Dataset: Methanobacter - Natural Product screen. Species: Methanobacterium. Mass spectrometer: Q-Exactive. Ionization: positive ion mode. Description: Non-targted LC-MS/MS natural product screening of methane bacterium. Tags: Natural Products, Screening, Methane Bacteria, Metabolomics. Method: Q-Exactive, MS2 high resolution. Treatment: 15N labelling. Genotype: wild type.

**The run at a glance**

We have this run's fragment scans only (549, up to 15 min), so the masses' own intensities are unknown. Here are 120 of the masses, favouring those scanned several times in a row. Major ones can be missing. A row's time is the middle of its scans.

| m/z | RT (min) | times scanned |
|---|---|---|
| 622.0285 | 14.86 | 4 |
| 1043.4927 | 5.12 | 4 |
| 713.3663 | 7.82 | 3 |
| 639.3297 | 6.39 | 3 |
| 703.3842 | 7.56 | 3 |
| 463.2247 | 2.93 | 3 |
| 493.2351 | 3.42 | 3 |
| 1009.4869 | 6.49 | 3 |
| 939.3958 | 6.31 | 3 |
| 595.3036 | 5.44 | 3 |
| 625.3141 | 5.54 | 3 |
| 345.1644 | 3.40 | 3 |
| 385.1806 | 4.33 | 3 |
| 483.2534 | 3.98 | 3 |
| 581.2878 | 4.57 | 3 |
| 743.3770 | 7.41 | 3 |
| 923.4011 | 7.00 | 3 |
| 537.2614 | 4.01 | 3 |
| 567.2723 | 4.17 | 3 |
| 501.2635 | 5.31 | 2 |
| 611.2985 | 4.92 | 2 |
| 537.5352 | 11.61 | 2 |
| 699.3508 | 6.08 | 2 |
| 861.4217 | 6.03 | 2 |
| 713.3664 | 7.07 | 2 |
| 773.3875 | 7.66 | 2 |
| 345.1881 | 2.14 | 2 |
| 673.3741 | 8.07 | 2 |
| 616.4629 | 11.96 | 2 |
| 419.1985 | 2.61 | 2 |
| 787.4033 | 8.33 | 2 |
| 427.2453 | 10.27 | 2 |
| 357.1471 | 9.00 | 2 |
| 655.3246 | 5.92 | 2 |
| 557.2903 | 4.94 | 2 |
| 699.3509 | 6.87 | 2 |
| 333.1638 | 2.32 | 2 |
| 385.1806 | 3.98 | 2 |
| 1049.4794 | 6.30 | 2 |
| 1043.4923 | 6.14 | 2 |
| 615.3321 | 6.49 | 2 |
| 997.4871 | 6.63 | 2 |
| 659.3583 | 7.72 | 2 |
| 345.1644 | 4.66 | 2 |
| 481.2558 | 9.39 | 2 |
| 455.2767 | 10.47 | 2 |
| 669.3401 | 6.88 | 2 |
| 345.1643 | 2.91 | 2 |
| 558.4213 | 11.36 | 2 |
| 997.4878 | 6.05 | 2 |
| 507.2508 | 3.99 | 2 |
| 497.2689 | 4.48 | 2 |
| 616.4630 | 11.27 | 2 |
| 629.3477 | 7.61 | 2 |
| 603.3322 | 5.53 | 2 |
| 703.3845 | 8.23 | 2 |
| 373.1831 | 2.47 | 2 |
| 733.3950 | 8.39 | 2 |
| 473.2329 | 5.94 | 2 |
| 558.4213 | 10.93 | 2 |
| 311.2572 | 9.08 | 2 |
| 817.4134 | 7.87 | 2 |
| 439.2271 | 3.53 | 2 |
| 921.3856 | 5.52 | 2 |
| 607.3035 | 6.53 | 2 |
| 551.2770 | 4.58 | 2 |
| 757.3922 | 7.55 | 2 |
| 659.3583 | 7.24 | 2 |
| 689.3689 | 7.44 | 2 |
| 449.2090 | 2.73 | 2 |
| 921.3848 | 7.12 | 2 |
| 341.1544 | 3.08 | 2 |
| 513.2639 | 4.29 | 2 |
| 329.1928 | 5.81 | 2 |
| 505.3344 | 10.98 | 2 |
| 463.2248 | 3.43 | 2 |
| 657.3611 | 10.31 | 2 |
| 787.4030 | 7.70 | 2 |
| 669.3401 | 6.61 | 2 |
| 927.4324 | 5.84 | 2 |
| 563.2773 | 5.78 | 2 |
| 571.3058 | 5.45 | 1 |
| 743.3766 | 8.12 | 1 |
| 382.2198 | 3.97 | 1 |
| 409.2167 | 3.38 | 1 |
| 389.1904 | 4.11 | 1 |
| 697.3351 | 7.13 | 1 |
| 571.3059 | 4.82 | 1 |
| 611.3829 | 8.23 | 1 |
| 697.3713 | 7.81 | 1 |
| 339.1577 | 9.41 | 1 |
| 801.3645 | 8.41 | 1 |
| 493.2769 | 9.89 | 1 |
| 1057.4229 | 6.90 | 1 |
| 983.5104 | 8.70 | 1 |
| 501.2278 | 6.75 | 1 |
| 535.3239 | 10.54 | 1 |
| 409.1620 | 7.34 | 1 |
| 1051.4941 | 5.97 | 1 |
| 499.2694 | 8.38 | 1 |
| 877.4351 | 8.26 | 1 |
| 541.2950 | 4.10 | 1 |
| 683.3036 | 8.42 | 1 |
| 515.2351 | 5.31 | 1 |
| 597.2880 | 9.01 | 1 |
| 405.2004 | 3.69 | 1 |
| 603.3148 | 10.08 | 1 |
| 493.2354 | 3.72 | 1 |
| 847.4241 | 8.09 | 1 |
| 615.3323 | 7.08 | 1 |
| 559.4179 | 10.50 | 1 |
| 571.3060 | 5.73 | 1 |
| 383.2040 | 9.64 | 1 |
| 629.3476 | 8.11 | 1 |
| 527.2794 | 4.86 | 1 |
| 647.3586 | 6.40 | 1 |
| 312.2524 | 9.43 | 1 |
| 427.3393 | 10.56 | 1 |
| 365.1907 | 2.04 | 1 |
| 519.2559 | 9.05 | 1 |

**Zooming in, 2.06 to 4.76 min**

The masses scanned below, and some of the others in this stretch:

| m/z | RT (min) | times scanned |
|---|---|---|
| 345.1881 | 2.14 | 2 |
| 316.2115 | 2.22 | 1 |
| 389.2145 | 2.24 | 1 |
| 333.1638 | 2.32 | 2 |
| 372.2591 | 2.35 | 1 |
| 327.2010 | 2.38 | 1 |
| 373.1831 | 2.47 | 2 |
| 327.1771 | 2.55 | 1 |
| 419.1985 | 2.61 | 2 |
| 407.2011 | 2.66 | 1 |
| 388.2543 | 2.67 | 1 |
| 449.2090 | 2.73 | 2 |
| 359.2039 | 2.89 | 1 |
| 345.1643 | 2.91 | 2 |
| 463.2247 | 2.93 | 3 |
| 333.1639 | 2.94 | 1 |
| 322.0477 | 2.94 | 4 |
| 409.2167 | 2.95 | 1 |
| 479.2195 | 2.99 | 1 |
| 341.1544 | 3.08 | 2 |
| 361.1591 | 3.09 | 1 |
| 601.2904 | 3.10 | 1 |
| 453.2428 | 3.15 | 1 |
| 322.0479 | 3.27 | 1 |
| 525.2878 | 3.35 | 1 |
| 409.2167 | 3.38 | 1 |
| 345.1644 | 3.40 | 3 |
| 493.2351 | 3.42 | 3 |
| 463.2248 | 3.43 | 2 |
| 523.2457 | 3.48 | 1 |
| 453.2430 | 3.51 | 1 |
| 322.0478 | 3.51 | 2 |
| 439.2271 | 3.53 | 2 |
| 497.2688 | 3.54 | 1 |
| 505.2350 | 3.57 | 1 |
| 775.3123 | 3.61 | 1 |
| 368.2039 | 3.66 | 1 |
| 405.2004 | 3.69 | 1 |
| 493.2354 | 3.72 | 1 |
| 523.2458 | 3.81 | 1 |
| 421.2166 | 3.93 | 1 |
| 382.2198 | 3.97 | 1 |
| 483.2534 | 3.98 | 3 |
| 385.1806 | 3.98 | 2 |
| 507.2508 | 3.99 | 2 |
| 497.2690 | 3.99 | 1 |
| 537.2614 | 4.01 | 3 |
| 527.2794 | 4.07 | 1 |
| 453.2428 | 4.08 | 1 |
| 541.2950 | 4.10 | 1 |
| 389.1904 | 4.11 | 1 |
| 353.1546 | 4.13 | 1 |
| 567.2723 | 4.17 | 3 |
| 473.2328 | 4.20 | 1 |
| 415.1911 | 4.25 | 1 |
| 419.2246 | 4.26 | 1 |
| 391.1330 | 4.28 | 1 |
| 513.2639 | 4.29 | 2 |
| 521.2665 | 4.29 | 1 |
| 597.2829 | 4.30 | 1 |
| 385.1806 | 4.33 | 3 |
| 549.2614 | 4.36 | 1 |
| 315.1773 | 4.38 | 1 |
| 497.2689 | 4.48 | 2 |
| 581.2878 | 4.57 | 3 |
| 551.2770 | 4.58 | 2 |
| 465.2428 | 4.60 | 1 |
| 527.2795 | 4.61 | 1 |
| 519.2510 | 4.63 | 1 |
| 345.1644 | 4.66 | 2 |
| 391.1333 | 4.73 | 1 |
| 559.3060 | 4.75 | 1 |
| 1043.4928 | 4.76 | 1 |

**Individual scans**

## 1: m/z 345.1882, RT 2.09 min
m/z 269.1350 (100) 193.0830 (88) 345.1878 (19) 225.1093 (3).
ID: Unassigned.

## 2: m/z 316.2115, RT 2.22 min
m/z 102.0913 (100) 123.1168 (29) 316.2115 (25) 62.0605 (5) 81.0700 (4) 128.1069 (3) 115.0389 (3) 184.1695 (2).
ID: Likely formula C16H29NO5 ([M+H]+, ion C16H30NO5+). Likely class: Fatty Acyls.
Chance of each structure for C16H29NO5 [M+H]+: COC(=O)CCC(=O)OCCN1C(C)(C)CC(O)CC1(C)C 0.11; CC1(C)CC(OC(=O)CCCC(=O)O)CC(C)(C)N1CCO (in silico) 0.03; COC(=O)CCC(=O)OC1CC(C)(C)N(CCO)C(C)(C)C1 (in silico) 0.03; other 0.83
Peaks: m/z 62.0605 C2H8NO+; m/z 81.0700 C6H9+; m/z 102.0913 C5H12NO+; m/z 123.1168 C9H15+; m/z 316.2115 C16H30NO5+ (precursor)

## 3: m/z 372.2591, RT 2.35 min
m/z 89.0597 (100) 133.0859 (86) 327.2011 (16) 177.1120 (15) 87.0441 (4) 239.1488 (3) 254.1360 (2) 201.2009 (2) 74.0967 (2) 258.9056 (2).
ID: Likely formula C16H34O8 ([M+NH4]+, ion C16H38NO8+). Likely class: Organooxygen compounds.
Chance of each structure for C16H34O8 [M+NH4]+: CCOCCOCCOCCOCCOCCOCCOCCO 0.20; other 0.80
Peaks: m/z 87.0441 C4H7O2+; m/z 89.0597 C4H9O2+; m/z 133.0859 C6H13O3+; m/z 177.1120 C8H17O4+; m/z 327.2011 C14H31O8+

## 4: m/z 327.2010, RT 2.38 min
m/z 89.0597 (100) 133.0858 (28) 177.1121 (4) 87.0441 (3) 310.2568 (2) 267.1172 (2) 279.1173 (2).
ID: Ion formula probably C14H31O8+. The call may need more than this one scan.
Chance of each structure for C14H30O8 [M+H]+: heptaethylene glycol, OCCOCCOCCOCCOCCOCCOCCO 0.51; other 0.49
Peaks: m/z 89.0597 C4H9O2+; m/z 133.0858 C6H13O3+

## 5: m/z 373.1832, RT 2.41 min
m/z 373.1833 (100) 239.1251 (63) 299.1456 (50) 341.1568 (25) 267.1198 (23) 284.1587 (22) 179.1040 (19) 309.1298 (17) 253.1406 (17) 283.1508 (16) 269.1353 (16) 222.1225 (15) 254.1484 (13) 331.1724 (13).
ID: Neutral losses: CH4O to 341.1568, C2H2O to 331.1724. Candidate ion formulas, none certain: C16H30NaO8+ 0.16.

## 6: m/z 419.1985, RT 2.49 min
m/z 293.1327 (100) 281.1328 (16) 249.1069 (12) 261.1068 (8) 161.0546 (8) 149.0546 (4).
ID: Candidate ion formulas, none certain: C22H31N2O4S+ 0.31.

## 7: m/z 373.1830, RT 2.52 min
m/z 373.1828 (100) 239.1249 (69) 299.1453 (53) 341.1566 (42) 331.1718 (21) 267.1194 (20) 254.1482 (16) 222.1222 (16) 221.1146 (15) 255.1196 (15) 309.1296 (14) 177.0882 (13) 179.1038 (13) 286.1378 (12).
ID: Neutral losses: CH4O to 341.1566, C2H2O to 331.1718. Candidate ion formulas, none certain: C16H30NaO8+ 0.16.

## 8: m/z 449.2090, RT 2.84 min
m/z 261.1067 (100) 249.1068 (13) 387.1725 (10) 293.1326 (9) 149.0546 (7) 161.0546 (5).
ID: Candidate ion formulas, none certain: C23H33N2O5S+ 0.19.

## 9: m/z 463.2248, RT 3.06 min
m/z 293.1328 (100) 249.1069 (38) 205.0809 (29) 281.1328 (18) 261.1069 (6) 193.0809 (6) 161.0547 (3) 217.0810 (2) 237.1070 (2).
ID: Candidate ion formulas, none certain: C24H35N2O5S+ 0.11.

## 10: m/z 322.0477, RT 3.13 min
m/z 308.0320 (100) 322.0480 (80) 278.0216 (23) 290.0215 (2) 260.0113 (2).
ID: No confident match or formula.

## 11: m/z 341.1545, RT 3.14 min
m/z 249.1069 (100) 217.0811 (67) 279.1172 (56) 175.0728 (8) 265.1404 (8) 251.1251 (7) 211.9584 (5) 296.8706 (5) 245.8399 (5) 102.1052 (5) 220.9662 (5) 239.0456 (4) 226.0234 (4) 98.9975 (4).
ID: Likely formula C11H22N6O5 ([M+Na]+, ion C11H22N6NaO5+).
Chance of each structure for C11H22N6O5 [M+Na]+: COCNc1nc(N(CO)COC)nc(N(CO)COC)n1 0.20; COCN(CO)c1nc(NCO)nc(N(COC)COC)n1 0.17; other 0.63
Peaks: m/z 217.0811 C8H13N2O5+; m/z 249.1069 C8H14N6NaO2+; m/z 251.1251 C10H15N6O2+; m/z 265.1404 C11H17N6O2+; m/z 279.1172 C9H16N6NaO3+

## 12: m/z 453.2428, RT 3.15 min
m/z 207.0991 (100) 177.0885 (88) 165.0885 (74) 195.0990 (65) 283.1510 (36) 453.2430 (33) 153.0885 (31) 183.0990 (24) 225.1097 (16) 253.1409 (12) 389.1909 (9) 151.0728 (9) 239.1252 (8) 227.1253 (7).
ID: Candidate ion formulas, none certain: C22H38NaO8+ 0.09.

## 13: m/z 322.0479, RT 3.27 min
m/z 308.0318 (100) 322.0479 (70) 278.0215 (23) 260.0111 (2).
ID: Candidate ion formulas, none certain: C13H12N3O5S+ 0.18.

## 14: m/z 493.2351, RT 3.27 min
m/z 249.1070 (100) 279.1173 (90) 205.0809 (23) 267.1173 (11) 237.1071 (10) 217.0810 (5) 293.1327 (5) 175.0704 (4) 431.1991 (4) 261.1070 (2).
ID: Candidate ion formulas, none certain: C25H37N2O6S+ 0.09.

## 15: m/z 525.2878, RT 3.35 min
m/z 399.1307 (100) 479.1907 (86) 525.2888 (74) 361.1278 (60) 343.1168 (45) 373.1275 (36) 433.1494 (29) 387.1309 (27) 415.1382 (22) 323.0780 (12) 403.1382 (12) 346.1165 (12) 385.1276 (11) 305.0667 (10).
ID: Ion formula probably C22H46NaO12+. This ion alone may not settle the call. Some main peaks are unassigned, so the spectrum may be mixed.

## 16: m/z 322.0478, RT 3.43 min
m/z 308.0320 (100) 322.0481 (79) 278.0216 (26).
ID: No confident match or formula.

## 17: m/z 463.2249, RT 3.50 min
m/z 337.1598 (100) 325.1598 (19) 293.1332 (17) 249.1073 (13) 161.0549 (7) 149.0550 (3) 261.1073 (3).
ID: Candidate ion formulas, none certain: C20H35N2O10+ 0.09.

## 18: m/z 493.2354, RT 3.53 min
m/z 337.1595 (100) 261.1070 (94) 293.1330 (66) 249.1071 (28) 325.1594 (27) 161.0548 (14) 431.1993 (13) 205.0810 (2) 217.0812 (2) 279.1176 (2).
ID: Candidate ion formulas, none certain: C25H37N2O6S+ 0.10.

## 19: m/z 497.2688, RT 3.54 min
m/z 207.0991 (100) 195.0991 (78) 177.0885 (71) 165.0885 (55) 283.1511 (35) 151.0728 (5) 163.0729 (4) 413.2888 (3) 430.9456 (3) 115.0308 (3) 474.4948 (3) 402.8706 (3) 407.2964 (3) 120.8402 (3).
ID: Candidate ion formulas, none certain: C24H42NaO9+ 0.08.

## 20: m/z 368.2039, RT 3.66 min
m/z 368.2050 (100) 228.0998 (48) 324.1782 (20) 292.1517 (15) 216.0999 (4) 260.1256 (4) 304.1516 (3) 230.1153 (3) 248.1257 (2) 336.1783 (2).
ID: Candidate ion formulas, none certain: C17H31NNaO6+ 0.12.

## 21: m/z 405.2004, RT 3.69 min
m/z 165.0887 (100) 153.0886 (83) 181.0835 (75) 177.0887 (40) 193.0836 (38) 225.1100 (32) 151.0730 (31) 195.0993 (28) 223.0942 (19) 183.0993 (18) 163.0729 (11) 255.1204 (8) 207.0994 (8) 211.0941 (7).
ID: Candidate ion formulas, none certain: C17H35NaO7P+ 0.12.

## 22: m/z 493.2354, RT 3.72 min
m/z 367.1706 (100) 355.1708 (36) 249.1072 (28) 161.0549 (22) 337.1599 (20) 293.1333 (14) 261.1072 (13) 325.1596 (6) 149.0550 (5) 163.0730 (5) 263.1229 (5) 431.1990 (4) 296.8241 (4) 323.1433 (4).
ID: Candidate ion formulas, none certain: C25H37N2O6S+ 0.11.

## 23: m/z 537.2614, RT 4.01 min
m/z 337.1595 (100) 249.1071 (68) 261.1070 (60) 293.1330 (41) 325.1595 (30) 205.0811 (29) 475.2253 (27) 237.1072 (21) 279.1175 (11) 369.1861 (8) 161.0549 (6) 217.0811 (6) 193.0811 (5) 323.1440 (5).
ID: Candidate ion formulas, none certain: C27H41N2O7S+ 0.10.

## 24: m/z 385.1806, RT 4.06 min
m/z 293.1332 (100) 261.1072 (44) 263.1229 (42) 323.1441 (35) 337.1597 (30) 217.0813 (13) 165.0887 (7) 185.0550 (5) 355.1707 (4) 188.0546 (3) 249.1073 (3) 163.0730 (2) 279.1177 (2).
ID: Tentatively COCN(CO)c1nc(N(CO)COC)nc(N(COC)COC)n1 (C13H26N6O6, [M+Na]+). Likely class: Organonitrogen compounds.
Chance of each structure for C13H26N6O6 [M+Na]+: COCN(CO)c1nc(N(CO)COC)nc(N(COC)COC)n1 0.53; COCN(COC)c1nc(N(CO)CO)nc(N(COC)COC)n1 0.10; other 0.37
Peaks: m/z 217.0813 C8H13N2O5+; m/z 293.1332 C10H18N6NaO3+; m/z 337.1597 C12H22N6NaO4+; m/z 355.1707 C12H24N6NaO5+

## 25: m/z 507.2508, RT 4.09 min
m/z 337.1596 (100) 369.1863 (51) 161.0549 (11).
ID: Candidate ion formulas, none certain: C26H39N2O6S+ 0.09.

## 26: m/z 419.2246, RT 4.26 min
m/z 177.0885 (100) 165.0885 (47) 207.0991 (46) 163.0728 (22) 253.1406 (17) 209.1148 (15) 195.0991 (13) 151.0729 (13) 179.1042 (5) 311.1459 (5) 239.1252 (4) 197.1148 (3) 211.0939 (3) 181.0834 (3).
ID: Ion C16H31N6O7+; neutral C16H30N6O7, RDBE 5; structure open.
Peaks: m/z 163.0728 C6H7N6+; m/z 165.0885 C6H9N6+; m/z 179.1042 C7H11N6+; m/z 195.0991 C7H11N6O+; m/z 209.1148 C8H13N6O+

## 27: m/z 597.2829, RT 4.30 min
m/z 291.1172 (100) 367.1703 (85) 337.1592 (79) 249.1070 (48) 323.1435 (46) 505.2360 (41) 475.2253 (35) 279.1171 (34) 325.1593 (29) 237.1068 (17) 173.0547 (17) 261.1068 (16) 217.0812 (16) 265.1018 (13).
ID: By mass alone: 173.0547 C6H9N2O4+.

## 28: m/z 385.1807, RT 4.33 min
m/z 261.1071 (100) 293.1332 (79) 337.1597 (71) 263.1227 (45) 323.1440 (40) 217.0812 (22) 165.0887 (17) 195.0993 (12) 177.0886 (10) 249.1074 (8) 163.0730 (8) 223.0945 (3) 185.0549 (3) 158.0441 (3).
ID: Ion formula probably C13H26N6NaO6+.
Peaks: m/z 217.0812 C8H13N2O5+; m/z 293.1332 C10H18N6NaO3+; m/z 337.1597 C12H22N6NaO4+

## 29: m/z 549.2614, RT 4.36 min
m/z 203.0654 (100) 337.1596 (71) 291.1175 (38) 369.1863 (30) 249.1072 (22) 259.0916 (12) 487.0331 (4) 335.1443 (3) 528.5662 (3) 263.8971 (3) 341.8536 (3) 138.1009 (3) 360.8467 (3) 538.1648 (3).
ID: Candidate ion formulas, none certain: C28H41N2O7S+ 0.10.

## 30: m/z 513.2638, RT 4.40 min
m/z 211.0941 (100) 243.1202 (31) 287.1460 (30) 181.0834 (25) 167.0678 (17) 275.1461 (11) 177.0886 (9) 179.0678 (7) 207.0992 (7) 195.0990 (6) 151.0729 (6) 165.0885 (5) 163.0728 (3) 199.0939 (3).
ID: Candidate ion formulas, none certain: C24H42NaO10+ 0.19.

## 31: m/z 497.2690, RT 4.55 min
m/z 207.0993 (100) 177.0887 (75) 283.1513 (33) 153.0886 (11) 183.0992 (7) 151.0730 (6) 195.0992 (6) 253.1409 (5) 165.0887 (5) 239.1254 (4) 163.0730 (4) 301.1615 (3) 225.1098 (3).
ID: Candidate ion formulas, none certain: C24H42NaO9+ 0.18.

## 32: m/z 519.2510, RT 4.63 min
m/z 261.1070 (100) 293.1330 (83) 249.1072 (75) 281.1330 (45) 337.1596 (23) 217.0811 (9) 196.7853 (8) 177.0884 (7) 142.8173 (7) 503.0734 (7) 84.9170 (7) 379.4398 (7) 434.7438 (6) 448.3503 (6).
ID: Candidate ion formulas, none certain: C27H39N2O6S+ 0.09.

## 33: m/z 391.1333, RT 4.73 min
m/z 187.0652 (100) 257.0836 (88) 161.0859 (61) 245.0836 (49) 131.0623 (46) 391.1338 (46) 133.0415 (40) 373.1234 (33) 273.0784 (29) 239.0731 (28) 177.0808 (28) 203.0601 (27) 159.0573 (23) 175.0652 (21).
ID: Neutral losses: H2O to 373.1234.

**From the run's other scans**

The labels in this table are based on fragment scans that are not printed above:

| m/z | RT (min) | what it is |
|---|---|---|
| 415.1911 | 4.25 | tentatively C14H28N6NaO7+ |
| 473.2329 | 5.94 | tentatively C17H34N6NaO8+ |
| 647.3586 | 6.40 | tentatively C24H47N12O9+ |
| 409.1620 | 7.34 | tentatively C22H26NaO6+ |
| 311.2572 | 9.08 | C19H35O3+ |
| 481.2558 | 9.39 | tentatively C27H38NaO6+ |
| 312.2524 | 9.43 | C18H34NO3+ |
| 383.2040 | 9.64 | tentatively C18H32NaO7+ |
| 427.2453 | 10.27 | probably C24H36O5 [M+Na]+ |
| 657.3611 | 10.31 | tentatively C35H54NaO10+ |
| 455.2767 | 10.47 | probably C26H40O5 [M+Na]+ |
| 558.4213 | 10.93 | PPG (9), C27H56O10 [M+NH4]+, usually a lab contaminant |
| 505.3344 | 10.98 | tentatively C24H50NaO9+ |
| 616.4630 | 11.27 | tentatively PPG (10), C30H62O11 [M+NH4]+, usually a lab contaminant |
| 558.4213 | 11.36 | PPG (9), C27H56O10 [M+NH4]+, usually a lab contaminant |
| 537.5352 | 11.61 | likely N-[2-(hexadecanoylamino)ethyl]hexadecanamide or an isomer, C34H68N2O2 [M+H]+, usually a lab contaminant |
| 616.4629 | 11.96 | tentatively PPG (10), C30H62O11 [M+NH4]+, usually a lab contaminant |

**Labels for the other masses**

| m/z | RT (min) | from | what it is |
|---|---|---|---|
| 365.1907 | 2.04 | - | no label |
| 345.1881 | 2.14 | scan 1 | no label |
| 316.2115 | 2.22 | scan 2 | probably C16H29NO5 [M+H]+ |
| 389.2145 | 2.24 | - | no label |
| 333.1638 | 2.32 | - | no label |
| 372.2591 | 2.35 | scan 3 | probably C16H34O8 [M+NH4]+ |
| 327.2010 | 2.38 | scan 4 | tentatively C14H31O8+ |
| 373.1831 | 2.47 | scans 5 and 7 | no label |
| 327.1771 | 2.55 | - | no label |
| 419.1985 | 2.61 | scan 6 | no label |
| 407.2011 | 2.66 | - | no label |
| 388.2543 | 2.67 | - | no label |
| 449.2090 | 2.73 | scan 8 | no label |
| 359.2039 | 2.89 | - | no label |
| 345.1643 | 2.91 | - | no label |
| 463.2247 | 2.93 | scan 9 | no label |
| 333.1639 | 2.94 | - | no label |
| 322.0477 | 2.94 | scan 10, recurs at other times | no label (perhaps background, or a peak's tail) |
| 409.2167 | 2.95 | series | likely an ethoxylated polymer, in a series with steps of C2H4O |
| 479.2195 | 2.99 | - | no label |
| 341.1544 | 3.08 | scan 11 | probably C11H22N6O5 [M+Na]+ |
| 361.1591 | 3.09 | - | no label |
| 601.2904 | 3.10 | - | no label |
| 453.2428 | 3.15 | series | likely an ethoxylated polymer, in a series with steps of C2H4O |
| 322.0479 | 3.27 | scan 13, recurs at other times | no label (perhaps background, or a peak's tail) |
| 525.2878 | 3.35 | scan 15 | tentatively C22H46NaO12+ (the spectrum may be mixed) |
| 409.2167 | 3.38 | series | likely an ethoxylated polymer, in a series with steps of C2H4O |
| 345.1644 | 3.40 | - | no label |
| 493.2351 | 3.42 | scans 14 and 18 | no label |
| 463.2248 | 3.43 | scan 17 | no label |
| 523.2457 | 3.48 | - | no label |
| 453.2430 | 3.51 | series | likely an ethoxylated polymer, in a series with steps of C2H4O |
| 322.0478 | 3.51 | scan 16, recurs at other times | no label (perhaps background, or a peak's tail) |
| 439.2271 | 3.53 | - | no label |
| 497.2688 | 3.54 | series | likely an ethoxylated polymer, in a series with steps of C2H4O |
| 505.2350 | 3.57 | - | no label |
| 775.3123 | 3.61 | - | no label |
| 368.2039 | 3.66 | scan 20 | no label |
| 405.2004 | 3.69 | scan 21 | no label |
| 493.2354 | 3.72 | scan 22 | no label |
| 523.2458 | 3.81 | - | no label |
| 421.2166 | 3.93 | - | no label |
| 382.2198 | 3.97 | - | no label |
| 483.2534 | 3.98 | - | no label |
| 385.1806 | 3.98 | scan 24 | tentatively COCN(CO)c1nc(N(CO)COC)nc(N(COC)COC)n1, C13H26N6O6 [M+Na]+, usually a lab contaminant |
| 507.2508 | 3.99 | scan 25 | no label |
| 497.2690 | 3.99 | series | likely an ethoxylated polymer, in a series with steps of C2H4O |
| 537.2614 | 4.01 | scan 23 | no label |
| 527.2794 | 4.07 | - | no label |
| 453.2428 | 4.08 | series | likely an ethoxylated polymer, in a series with steps of C2H4O |
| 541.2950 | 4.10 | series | likely an ethoxylated polymer, in a series with steps of C2H4O |
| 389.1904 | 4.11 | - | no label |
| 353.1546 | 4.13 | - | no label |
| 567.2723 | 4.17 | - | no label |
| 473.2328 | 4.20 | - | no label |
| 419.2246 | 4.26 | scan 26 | C16H31N6O7+ |
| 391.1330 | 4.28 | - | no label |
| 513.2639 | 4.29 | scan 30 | no label |
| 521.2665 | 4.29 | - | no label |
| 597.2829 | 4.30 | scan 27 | no label |
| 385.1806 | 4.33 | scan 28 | tentatively C13H26N6NaO6+ |
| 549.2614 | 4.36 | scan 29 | no label |
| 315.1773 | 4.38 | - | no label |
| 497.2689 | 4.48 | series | likely an ethoxylated polymer, in a series with steps of C2H4O |
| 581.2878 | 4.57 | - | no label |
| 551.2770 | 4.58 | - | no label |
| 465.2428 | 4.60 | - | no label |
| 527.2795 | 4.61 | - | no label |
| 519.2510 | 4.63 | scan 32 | no label |
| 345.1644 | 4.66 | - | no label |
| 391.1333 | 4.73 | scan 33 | no label |
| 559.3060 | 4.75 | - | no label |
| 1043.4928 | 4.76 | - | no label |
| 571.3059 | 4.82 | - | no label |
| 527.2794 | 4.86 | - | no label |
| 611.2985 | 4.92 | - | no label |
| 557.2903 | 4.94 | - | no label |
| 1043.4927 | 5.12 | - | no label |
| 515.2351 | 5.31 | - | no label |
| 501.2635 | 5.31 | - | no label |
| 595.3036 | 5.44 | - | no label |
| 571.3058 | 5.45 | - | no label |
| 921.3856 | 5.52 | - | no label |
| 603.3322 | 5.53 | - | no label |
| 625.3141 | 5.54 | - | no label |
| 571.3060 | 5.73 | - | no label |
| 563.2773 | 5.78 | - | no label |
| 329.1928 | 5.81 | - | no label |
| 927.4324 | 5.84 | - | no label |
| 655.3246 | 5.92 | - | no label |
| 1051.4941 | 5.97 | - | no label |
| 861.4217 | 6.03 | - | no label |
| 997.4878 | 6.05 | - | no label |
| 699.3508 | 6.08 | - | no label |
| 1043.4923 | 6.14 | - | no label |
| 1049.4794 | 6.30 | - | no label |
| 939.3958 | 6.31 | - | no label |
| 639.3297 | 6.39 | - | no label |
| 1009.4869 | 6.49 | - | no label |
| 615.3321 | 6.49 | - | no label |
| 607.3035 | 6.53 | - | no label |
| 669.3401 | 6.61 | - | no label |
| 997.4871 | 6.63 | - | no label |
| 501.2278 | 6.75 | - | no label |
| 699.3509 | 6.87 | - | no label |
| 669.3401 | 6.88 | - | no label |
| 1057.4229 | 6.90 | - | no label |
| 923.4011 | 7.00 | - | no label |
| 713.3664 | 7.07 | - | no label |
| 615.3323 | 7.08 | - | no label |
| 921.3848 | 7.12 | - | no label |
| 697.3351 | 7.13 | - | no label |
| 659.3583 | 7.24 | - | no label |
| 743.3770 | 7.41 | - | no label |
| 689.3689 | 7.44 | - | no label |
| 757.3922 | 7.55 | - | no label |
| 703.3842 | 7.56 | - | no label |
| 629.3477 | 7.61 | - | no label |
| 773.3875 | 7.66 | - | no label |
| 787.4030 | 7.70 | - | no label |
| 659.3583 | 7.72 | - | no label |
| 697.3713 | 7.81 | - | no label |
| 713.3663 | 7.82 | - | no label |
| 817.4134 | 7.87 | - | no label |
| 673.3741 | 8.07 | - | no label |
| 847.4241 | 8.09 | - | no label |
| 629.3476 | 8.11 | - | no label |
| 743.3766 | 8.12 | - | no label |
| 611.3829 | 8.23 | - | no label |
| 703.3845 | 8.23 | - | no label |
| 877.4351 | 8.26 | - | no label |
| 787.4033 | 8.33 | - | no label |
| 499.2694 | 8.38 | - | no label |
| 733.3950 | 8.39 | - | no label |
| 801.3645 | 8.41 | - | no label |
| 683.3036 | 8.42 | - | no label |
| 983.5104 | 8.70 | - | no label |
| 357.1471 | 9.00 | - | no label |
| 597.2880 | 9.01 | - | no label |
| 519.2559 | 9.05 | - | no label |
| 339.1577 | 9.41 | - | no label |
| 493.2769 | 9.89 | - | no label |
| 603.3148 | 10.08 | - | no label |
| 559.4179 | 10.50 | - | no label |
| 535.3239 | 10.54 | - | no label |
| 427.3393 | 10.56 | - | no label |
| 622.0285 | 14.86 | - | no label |